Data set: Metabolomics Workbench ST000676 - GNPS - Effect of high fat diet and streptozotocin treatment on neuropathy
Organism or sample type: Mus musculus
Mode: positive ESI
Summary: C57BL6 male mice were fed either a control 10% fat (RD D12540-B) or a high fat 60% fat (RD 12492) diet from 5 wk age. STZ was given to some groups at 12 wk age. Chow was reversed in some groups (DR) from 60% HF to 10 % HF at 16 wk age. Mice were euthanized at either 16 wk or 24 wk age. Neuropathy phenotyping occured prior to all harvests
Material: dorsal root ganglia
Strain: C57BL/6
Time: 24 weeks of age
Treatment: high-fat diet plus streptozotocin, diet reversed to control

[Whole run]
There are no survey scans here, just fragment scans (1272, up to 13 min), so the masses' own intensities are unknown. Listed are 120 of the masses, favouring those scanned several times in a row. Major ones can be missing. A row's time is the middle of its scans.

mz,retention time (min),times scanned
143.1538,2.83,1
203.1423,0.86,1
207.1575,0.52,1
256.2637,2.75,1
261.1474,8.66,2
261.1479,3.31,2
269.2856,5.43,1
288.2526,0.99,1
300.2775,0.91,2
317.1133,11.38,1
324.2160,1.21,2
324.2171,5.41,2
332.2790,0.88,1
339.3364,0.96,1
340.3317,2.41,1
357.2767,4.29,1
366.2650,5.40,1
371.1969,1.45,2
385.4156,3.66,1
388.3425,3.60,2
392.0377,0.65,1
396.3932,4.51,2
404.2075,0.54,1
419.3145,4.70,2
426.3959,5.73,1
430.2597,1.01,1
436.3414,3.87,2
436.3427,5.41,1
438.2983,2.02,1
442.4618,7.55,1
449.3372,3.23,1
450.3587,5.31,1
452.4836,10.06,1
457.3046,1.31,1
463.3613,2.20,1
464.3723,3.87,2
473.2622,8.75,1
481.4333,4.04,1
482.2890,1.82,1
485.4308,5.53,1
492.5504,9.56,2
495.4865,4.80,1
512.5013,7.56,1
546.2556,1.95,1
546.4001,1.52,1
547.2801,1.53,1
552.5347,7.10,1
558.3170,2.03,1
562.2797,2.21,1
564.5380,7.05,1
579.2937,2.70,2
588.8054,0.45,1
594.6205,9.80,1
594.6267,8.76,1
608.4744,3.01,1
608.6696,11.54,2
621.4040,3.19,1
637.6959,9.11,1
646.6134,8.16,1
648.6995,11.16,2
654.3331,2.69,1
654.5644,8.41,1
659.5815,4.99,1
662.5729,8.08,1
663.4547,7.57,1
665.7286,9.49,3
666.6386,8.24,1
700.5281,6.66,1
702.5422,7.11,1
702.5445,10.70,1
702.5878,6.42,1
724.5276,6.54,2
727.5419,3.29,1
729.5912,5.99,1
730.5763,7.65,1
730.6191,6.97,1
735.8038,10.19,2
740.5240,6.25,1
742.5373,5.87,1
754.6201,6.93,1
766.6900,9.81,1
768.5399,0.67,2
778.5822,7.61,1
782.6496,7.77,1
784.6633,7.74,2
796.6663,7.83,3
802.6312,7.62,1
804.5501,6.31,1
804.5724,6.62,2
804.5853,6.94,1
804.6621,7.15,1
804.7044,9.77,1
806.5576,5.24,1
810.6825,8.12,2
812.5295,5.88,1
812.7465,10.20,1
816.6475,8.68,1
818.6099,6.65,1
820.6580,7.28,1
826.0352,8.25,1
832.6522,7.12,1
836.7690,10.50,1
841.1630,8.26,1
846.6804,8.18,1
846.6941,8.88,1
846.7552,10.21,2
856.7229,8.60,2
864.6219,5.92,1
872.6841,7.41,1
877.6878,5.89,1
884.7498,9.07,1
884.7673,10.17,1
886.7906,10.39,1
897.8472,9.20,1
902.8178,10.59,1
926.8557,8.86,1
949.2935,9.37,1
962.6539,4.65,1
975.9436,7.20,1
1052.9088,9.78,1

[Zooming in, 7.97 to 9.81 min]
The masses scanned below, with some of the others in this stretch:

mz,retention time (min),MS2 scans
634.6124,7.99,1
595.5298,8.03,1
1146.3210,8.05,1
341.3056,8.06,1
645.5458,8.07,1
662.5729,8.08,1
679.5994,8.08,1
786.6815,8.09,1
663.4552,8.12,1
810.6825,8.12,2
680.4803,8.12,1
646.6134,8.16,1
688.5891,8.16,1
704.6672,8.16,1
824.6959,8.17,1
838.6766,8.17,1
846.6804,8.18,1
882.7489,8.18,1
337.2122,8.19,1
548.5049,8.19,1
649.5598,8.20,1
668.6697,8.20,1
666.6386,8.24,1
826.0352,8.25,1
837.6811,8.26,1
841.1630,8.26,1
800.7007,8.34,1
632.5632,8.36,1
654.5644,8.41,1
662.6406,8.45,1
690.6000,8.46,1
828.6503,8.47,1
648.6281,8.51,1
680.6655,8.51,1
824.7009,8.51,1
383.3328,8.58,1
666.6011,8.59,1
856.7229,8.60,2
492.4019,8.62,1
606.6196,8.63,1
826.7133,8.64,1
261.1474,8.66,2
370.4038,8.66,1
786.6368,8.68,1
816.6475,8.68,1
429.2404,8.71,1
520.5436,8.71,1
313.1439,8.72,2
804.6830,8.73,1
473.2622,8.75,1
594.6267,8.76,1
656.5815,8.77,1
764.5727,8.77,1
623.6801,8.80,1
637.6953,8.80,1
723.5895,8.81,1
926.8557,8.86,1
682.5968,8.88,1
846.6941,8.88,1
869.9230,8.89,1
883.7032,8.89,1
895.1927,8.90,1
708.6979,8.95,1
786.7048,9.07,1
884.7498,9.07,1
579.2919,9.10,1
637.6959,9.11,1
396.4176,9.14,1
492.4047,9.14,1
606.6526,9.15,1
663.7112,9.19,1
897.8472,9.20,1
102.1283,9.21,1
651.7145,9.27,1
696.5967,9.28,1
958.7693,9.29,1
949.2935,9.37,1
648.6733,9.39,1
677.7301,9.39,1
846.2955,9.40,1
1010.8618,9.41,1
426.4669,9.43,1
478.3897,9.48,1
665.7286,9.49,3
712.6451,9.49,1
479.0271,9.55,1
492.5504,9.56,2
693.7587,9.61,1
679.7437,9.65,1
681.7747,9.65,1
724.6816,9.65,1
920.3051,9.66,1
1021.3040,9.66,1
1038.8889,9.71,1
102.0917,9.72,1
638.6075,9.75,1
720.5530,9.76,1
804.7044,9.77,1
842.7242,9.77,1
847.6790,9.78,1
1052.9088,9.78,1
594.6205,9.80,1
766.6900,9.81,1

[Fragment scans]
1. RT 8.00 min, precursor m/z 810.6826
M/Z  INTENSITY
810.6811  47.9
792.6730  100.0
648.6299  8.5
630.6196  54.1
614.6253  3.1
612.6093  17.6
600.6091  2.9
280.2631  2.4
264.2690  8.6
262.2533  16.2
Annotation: Tentatively the lipid HexCer 42:2;O2 (C48H91NO8, [M+H]+). Confidence 0.54.
Assigned peaks:
262.2533 C18H32N+
264.2690 C18H34N+
612.6093 C42H78NO+
630.6196 C42H80NO2+
648.6299 C42H82NO3+
792.6730 C48H90NO7+
810.6811 C48H92NO8+ precursor

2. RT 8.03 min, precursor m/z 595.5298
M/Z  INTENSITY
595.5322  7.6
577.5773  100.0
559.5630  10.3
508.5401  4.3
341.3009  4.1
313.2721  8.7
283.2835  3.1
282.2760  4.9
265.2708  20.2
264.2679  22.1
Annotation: Best ion formula, uncertain: C37H71O5+. Much of the strong signal is not assigned to this ion.

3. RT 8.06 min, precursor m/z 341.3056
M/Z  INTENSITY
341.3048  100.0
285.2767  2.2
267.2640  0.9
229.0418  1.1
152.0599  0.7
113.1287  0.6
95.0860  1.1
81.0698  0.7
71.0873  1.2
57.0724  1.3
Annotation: Composition C21H41O3+; not identified further.

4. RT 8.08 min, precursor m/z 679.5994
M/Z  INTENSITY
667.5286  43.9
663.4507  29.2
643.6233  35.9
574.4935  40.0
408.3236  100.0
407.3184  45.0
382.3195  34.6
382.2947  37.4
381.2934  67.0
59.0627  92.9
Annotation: Composition C41H79N2O5+; not identified further. Another ion of the same compound would help confirm this.

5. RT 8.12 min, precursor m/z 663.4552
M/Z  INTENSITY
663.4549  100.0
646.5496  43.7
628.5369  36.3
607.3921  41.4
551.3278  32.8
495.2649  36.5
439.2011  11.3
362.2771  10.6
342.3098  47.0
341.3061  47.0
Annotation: Best ion formula, uncertain: C42H64O4P+.

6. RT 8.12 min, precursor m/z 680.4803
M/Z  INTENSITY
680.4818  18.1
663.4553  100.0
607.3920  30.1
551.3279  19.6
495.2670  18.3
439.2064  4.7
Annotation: [M+NH4]+ of C42H63O4P; best candidate, uncertain: Tris(2,4-di-tert-butylphenyl)phosphate, CC(C)(C)c1ccc(OP(=O)(Oc2ccc(C(C)(C)C)cc2C(C)(C)C)Oc2ccc(C(C)(C)C)cc2C(C)(C)C)c(C(C)(C)C)c1. Confidence 0.61. Class: Organic phosphoric acids and derivatives.
Ranked candidates for C42H63O4P [M+NH4]+:
Tris(2,4-di-tert-butylphenyl)phosphate, CC(C)(C)c1ccc(OP(=O)(Oc2ccc(C(C)(C)C)cc2C(C)(C)C)Oc2ccc(C(C)(C)C)cc2C(C)(C)C)c(C(C)(C)C)c1, p=61%
tris(3,5-ditert-butylphenyl) phosphate, CC(C)(C)c1cc(OP(=O)(Oc2cc(C(C)(C)C)cc(C(C)(C)C)c2)Oc2cc(C(C)(C)C)cc(C(C)(C)C)c2)cc(C(C)(C)C)c1, p=4%
none of these, p=35%
Assigned peaks:
495.2670 C30H40O4P+
551.3279 C34H48O4P+
607.3920 C38H56O4P+
663.4553 C42H64O4P+
680.4818 C42H67NO4P+ precursor

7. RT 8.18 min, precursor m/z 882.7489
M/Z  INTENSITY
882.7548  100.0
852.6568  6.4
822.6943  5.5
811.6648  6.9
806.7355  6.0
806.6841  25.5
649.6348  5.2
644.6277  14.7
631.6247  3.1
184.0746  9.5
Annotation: Best ion formula, uncertain: C51H101N3O6P+. Another ion of the same compound would help confirm this. Confidence 0.51.
Assigned peaks:
806.6841 C48H93N3O4P+
811.6648 C47H92N2O6P+
822.6943 C49H95N2O5P+•

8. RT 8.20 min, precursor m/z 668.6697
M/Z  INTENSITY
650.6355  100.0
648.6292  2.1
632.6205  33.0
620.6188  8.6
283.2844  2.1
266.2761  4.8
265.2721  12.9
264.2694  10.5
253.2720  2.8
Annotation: Ranked ion formulas (unconfirmed): C46H86NO+ 0.50. Top candidate: [M+NH4]+ of C46H82O.

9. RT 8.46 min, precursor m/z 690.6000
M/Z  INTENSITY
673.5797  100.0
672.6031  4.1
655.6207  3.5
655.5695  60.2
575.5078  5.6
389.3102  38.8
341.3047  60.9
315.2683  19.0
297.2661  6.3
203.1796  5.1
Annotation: Composition C43H80NO5+; not identified further. Confidence 1.00. Class: Glycerolipids.
Assigned peaks:
203.1796 C15H23+
315.2683 C22H35O+
341.3047 C21H41O3+
655.5695 C43H75O4+
673.5797 C43H77O5+

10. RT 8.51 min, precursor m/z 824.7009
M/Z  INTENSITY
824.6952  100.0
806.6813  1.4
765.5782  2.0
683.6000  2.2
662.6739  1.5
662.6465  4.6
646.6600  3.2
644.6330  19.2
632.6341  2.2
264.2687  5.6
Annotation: Likely formula C49H93NO8 ([M+H]+, ion C49H94NO8+). Confidence 0.95.
Assigned peaks:
264.2687 C18H34N+
632.6341 C42H82NO2+
644.6330 C43H82NO2+
662.6465 C43H84NO3+
806.6813 C49H92NO7+
824.6952 C49H94NO8+ precursor

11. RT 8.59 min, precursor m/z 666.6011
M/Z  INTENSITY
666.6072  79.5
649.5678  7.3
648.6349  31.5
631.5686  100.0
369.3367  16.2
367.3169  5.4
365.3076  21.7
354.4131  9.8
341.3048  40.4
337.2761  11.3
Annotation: Composition C41H80NO5+; not identified further. Confidence 1.00. Class: Glycerolipids.
Assigned peaks:
337.2761 C24H35N+•
341.3048 C21H41O3+
365.3076 C26H39N+•
369.3367 C23H45O3+
631.5686 C41H75O4+
666.6072 C41H80NO5+ precursor

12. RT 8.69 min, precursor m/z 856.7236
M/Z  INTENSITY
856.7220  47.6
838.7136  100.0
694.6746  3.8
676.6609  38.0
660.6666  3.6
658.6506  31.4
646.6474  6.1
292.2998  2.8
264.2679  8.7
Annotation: Tentatively the lipid HexCer 44:1;O3 (C50H97NO9, [M+H]+). Confidence 0.50.
Assigned peaks:
264.2679 C18H34N+
646.6474 C43H84NO2+
658.6506 C44H84NO2+
676.6609 C44H86NO3+
838.7136 C50H96NO8+
856.7220 C50H98NO9+ precursor

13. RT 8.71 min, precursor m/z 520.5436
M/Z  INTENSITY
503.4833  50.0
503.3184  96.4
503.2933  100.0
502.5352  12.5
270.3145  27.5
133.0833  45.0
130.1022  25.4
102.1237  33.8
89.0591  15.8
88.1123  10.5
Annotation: Fragments with one fitting formula: 89.0591 C4H9O2+, 88.1123 C5H14N+.

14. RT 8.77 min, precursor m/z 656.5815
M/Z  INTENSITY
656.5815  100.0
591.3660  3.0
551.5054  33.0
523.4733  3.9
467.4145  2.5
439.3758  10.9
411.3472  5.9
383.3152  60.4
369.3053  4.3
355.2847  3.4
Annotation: Composition C39H78NO6+; not identified further. Confidence 0.99. Class: Glycerolipids.
Assigned peaks:
355.2847 C21H39O4+
383.3152 C23H43O4+
411.3472 C25H47O4+
439.3758 C27H51O4+
523.4733 C33H63O4+
656.5815 C39H78NO6+ precursor

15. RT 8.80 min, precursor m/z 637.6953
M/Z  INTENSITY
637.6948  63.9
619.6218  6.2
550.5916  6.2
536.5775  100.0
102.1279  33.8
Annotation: Reads as inorganic or metal-containing ion. Confidence 0.80.

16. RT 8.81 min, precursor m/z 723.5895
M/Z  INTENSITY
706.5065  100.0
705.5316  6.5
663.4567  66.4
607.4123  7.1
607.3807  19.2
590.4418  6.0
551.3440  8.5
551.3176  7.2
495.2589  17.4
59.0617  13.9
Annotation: Composition C45H80NaO5+; not identified further. Another ion of the same compound would help confirm this.

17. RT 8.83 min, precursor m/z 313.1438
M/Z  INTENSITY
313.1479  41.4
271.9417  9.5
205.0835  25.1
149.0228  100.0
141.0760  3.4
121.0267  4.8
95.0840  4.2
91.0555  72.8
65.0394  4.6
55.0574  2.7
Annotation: Likely Benzyl butyl phthalate, CCCCOC(=O)c1ccccc1C(=O)OCc1ccccc1 or a close isomer (C19H20O4, [M+H]+). Confidence 0.72. Class: Benzene and substituted derivatives. A better scan would help confirm this.
Assigned peaks:
65.0394 C5H5+
149.0228 C8H5O3+

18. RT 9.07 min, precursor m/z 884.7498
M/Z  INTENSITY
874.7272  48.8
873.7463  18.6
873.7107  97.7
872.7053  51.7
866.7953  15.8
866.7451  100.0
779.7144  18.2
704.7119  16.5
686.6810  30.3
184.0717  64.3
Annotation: Lipid: PC O-44:2 (C52H102NO7P, [M+H]+).
Assigned peaks:
184.0717 C5H15NO4P+
686.6810 C46H88NO2+

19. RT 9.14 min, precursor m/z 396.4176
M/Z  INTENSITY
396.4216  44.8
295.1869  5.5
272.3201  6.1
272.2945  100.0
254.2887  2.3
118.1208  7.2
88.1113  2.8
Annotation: Best ion formula, uncertain: C26H54NO+. Confidence 0.68.
Assigned peaks:
272.2945 C17H38NO+
396.4216 C26H54NO+ precursor

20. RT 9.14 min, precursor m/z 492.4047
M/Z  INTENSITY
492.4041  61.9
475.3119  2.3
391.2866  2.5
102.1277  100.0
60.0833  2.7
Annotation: Best ion formula, uncertain: C30H54NO4+. Confidence 0.81.

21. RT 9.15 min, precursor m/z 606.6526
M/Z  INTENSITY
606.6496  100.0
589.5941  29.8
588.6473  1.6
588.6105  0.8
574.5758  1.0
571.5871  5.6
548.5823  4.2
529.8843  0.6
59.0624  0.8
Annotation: Reads as inorganic or metal-containing ion. Confidence 0.80.

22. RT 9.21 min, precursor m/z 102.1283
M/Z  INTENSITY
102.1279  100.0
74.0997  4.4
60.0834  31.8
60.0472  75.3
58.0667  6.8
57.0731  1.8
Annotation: Best ion formula, uncertain: C6H16N+.

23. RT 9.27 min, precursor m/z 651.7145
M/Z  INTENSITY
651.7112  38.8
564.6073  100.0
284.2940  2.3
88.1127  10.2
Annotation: Reads as inorganic or metal-containing ion. A better scan would help confirm this. Confidence 0.74.

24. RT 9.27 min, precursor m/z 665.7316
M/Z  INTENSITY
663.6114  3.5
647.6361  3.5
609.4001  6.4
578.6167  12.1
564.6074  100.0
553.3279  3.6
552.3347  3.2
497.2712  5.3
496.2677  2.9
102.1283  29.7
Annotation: Fragments with one fitting formula: 102.1283 C6H16N+. Ranked ion formulas (unconfirmed): C44H93N2O+ 0.09.

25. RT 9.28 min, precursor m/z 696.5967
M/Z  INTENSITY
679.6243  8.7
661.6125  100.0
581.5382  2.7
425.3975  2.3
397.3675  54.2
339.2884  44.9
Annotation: Best ion formula, uncertain: C45H78NO4+. A better scan would help confirm this.

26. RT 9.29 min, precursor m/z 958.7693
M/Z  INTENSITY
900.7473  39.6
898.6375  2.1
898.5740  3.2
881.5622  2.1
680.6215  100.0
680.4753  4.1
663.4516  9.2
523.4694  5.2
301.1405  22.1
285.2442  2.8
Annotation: Best ion formula, uncertain: C56H105NNaO9+. Another ion of the same compound would help confirm this. Confidence 0.88.
Assigned peaks:
301.1405 C16H22NaO4+
680.6215 C42H82NO5+

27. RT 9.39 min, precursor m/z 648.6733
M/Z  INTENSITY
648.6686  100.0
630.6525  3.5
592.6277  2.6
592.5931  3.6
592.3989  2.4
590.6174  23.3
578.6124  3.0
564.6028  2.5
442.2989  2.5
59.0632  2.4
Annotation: Reads as inorganic or metal-containing ion. A better scan would help confirm this. Confidence 0.75.

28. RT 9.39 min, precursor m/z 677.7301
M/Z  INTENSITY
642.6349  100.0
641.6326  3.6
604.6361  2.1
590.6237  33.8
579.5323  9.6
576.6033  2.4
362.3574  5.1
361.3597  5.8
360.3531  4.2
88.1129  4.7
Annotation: Reads as inorganic or metal-containing ion. Confidence 0.80.

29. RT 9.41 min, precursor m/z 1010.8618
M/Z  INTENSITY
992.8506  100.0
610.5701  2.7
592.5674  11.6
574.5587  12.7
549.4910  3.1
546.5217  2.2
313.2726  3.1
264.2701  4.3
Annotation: Likely formula C60H115NO10 ([M+H]+, ion C60H116NO10+). Confidence 0.97. Class: Sphingolipids.
Ranked candidates for C60H115NO10 [M+H]+:
CCCCCCCCCCCCCC=CC(O)C(COC1OC(CO)C(O)C(O)C1OC(=O)CCCCCCCCCCCCCCC)NC(=O)C(O)CCCCCCCCCCCCCCCCCC, p=27%
CCCCCCCCCCCC=CC(O)C(COC1OC(CO)C(O)C(O)C1OC(=O)CCCCCCCCCCCCCCC)NC(=O)C(O)CCCCCCCCCCCCCCCCCCCC, p=3%
none of these, p=70%
Assigned peaks:
574.5587 C38H72NO2+
592.5674 C38H74NO3+
992.8506 C60H114NO9+

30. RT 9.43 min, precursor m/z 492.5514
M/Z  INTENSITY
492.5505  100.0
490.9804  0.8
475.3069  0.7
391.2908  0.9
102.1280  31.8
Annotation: Composition C34H70N+; not identified further. A better scan would help confirm this. Confidence 0.95.
Assigned peaks:
102.1280 C6H16N+
492.5505 C34H70N+ precursor

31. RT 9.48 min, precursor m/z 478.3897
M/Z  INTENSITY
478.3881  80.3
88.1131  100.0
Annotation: Best ion formula, uncertain: C29H52NO4+. Confidence 0.87. Class: Steroids and steroid derivatives. A better scan would help confirm this.
Assigned peaks:
88.1131 C5H14N+
478.3881 C29H52NO4+ precursor

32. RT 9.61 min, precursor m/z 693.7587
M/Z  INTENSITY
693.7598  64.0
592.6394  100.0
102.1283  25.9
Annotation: Reads as inorganic or metal-containing ion. Confidence 0.80.

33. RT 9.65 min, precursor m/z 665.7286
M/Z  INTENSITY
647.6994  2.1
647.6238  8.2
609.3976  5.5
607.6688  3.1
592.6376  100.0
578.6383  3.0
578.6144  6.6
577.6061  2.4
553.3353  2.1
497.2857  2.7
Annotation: Reads as inorganic or metal-containing ion. A better scan would help confirm this. Confidence 0.72.

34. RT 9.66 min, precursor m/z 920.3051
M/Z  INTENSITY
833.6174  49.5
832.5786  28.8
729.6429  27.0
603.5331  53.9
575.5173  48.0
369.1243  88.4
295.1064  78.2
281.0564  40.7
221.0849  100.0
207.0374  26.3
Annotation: Best ion formula, uncertain: C39H54NO24+.

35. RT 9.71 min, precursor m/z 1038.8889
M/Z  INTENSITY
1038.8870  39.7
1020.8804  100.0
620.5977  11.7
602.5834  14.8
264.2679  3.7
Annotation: Likely formula C62H119NO10 ([M+H]+, ion C62H120NO10+). Confidence 0.98. Class: Sphingolipids.
Assigned peaks:
602.5834 C40H76NO2+
620.5977 C40H78NO3+
1020.8804 C62H118NO9+
1038.8870 C62H120NO10+ precursor

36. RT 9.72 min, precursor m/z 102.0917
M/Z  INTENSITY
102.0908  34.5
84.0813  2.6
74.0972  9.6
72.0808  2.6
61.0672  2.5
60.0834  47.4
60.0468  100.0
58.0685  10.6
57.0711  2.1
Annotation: Best ion formula, uncertain: C5H12NO+.

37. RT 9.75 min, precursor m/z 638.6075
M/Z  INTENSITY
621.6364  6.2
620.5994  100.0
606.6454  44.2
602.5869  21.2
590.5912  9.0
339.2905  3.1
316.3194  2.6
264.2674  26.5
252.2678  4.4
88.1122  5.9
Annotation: Reads as inorganic or metal-containing ion. Confidence 0.80.

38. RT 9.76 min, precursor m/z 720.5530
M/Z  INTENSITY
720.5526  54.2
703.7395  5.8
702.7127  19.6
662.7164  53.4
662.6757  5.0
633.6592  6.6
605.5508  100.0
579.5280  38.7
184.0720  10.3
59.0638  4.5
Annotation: Best ion formula, uncertain: C39H79NO8P+. Confidence 0.76. Class: Glycerophospholipids.
Assigned peaks:
184.0720 C5H15NO4P+
720.5526 C39H79NO8P+ precursor

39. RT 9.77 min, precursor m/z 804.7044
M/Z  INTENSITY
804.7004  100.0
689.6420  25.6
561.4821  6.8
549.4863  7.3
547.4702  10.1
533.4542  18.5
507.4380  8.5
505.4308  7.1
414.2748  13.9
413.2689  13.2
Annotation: Best ion formula, uncertain: C50H94NO6+. Confidence 0.86.
Assigned peaks:
413.2689 C26H37O4+
414.2748 C26H38O4+•
507.4380 C32H59O4+
533.4542 C34H61O4+
547.4702 C35H63O4+
549.4863 C35H65O4+
689.6420 C45H85O4+
804.7004 C50H94NO6+ precursor

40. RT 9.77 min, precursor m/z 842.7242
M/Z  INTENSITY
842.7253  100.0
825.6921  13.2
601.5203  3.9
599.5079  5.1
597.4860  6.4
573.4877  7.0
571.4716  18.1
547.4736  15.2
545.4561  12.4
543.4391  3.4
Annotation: Composition C53H96NO6+; not identified further. Confidence 1.00. Class: Glycerolipids.
Assigned peaks:
543.4391 C35H59O4+
545.4561 C35H61O4+
547.4736 C35H63O4+
571.4716 C37H63O4+
573.4877 C37H65O4+
597.4860 C39H65O4+
601.5203 C39H69O4+
825.6921 C53H93O6+
842.7253 C53H96NO6+ precursor

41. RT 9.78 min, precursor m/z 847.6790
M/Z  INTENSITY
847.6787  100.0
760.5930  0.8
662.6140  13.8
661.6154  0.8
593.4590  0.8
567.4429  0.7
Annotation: Best ion formula, uncertain: C53H92NaO6+.
Assigned peaks:
567.4429 C37H59O4+
593.4590 C39H61O4+
661.6154 C43H81O4+
847.6787 C53H92NaO6+ precursor

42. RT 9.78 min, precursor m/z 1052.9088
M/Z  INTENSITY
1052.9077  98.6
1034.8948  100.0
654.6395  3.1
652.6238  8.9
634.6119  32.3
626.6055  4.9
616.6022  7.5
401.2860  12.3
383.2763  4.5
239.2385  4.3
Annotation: Likely formula C63H121NO10 ([M+H]+, ion C63H122NO10+). Confidence 0.94. Class: Sphingolipids.
Ranked candidates for C63H121NO10 [M+H]+:
CCCCCCCCCCCCC=CC(O)C(COC1OC(CO)C(O)C(O)C1OC(=O)CCCCCCCCCCCCCCC)NC(=O)C(O)CCCCCCCCCCCCCCCCCCCCCC, p=18%
CCCCCCCCCCCCCC=CC(O)C(COC1OC(CO)C(O)C(O)C1OC(=O)CCCCCCCCCCCCCCC)NC(=O)C(O)CCCCCCCCCCCCCCCCCCCCC (in silico), p=8%
none of these, p=74%
Assigned peaks:
383.2763 C22H39O5+
616.6022 C41H78NO2+
626.6055 C39H80NO4+
634.6119 C41H80NO3+
652.6238 C41H82NO4+
1034.8948 C63H120NO9+
1052.9077 C63H122NO10+ precursor

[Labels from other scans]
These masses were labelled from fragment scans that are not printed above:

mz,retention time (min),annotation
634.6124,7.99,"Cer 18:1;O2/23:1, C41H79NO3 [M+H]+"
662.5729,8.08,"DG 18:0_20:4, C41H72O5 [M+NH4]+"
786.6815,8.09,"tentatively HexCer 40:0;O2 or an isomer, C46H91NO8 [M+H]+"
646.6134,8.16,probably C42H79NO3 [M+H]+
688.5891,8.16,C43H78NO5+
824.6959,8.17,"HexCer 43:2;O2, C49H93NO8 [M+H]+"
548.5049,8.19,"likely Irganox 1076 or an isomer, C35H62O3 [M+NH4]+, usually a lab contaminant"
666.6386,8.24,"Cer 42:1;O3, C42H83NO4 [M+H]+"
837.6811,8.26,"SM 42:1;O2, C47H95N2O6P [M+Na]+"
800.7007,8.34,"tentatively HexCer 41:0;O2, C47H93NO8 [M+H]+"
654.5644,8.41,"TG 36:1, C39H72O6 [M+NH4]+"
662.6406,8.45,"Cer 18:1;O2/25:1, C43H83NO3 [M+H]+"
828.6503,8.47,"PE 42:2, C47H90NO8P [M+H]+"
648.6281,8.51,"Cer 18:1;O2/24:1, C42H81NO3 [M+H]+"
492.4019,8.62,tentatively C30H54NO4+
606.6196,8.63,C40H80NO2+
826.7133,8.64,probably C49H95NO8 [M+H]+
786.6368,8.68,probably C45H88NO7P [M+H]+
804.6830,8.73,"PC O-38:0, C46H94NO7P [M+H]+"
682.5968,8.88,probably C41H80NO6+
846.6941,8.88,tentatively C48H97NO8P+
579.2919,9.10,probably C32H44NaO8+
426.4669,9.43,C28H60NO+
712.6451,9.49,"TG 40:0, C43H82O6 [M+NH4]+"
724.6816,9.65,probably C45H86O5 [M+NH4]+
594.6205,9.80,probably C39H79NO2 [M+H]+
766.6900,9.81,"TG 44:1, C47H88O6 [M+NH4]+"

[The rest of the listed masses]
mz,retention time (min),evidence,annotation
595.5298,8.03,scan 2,tentatively C37H71O5+ (the spectrum may be mixed)
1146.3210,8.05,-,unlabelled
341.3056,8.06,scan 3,probably C21H41O3+
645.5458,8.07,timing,probably [M+H]+ of the molecule that gives 662.5729 (DG 18:0_20:4)
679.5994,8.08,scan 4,probably C41H79N2O5+
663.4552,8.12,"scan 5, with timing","probably [M+H]+ of the molecule that gives 680.4803 (tentatively Tris(2,4-di-tert-butylphenyl)phosphate), usually a lab contaminant"
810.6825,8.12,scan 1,"tentatively HexCer 42:2;O2, C48H91NO8 [M+H]+"
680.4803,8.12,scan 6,"tentatively Tris(2,4-di-tert-butylphenyl)phosphate, C42H63O4P [M+NH4]+, usually a lab contaminant"
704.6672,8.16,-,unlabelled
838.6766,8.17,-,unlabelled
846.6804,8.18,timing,probably [M+Na]+ of the molecule that gives 824.6959 (HexCer 43:2;O2)
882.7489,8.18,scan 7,tentatively C51H101N3O6P+
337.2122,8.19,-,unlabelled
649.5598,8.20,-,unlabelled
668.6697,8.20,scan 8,unlabelled
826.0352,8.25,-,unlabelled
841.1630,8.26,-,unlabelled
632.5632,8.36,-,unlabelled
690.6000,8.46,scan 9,C43H80NO5+
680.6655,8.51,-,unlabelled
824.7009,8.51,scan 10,probably C49H93NO8 [M+H]+
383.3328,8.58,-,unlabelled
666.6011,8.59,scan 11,C41H80NO5+
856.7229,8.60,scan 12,"tentatively HexCer 44:1;O3, C50H97NO9 [M+H]+"
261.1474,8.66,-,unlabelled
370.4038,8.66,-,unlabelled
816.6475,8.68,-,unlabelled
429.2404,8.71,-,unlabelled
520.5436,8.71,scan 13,unlabelled
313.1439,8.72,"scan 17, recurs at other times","likely Benzyl butyl phthalate or an isomer, C19H20O4 [M+H]+, usually a lab contaminant (perhaps background, or a peak's tail)"
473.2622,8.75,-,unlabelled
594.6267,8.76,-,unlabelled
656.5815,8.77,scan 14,C39H78NO6+
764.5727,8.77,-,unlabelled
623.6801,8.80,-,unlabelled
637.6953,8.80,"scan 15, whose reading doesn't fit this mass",unlabelled
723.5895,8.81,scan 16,probably C45H80NaO5+
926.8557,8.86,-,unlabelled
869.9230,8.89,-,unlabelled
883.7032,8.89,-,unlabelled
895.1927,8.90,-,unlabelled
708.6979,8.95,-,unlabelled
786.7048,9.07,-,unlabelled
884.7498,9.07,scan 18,"PC O-44:2, C52H102NO7P [M+H]+"
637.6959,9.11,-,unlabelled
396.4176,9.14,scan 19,tentatively C26H54NO+
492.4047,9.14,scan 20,tentatively C30H54NO4+
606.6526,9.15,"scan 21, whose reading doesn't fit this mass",unlabelled
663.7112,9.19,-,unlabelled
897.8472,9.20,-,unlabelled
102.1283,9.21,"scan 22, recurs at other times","tentatively C6H16N+ (perhaps background, or a peak's tail)"
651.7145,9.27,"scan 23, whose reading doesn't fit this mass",unlabelled
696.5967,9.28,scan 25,tentatively C45H78NO4+
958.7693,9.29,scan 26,tentatively C56H105NNaO9+
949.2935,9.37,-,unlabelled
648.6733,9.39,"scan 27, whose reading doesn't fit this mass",unlabelled
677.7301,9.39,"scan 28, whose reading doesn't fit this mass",unlabelled
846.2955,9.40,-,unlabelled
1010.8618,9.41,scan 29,probably C60H115NO10 [M+H]+
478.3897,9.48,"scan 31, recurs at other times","tentatively C29H52NO4+ (perhaps background, or a peak's tail)"
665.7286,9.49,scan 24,unlabelled
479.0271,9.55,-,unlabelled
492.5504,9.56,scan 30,probably C34H70N+
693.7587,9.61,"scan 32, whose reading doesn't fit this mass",unlabelled
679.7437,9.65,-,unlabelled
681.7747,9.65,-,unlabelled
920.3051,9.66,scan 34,tentatively C39H54NO24+
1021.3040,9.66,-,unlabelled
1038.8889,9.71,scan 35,probably C62H119NO10 [M+H]+
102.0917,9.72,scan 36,tentatively C5H12NO+
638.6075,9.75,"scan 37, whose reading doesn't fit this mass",unlabelled
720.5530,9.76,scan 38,tentatively C39H79NO8P+
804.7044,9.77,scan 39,tentatively C50H94NO6+
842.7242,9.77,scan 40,C53H96NO6+
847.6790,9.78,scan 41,tentatively C53H92NaO6+
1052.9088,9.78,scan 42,probably C63H121NO10 [M+H]+

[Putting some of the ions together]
- At 8.08 min, 2 masses probably come from one molecule, DG 18:0_20:4 (C41H72O5): 662.5729 [M+NH4]+ and 645.5458 [M+H]+.
- At 8.12 min, 2 masses probably come from one molecule, tentatively Tris(2,4-di-tert-butylphenyl)phosphate (C42H63O4P), usually a lab contaminant: 680.4803 [M+NH4]+ and 663.4552 [M+H]+.
- At 8.17 min, 2 masses probably come from one molecule, HexCer 43:2;O2 (C49H93NO8): 824.6959 [M+H]+ and 846.6804 [M+Na]+.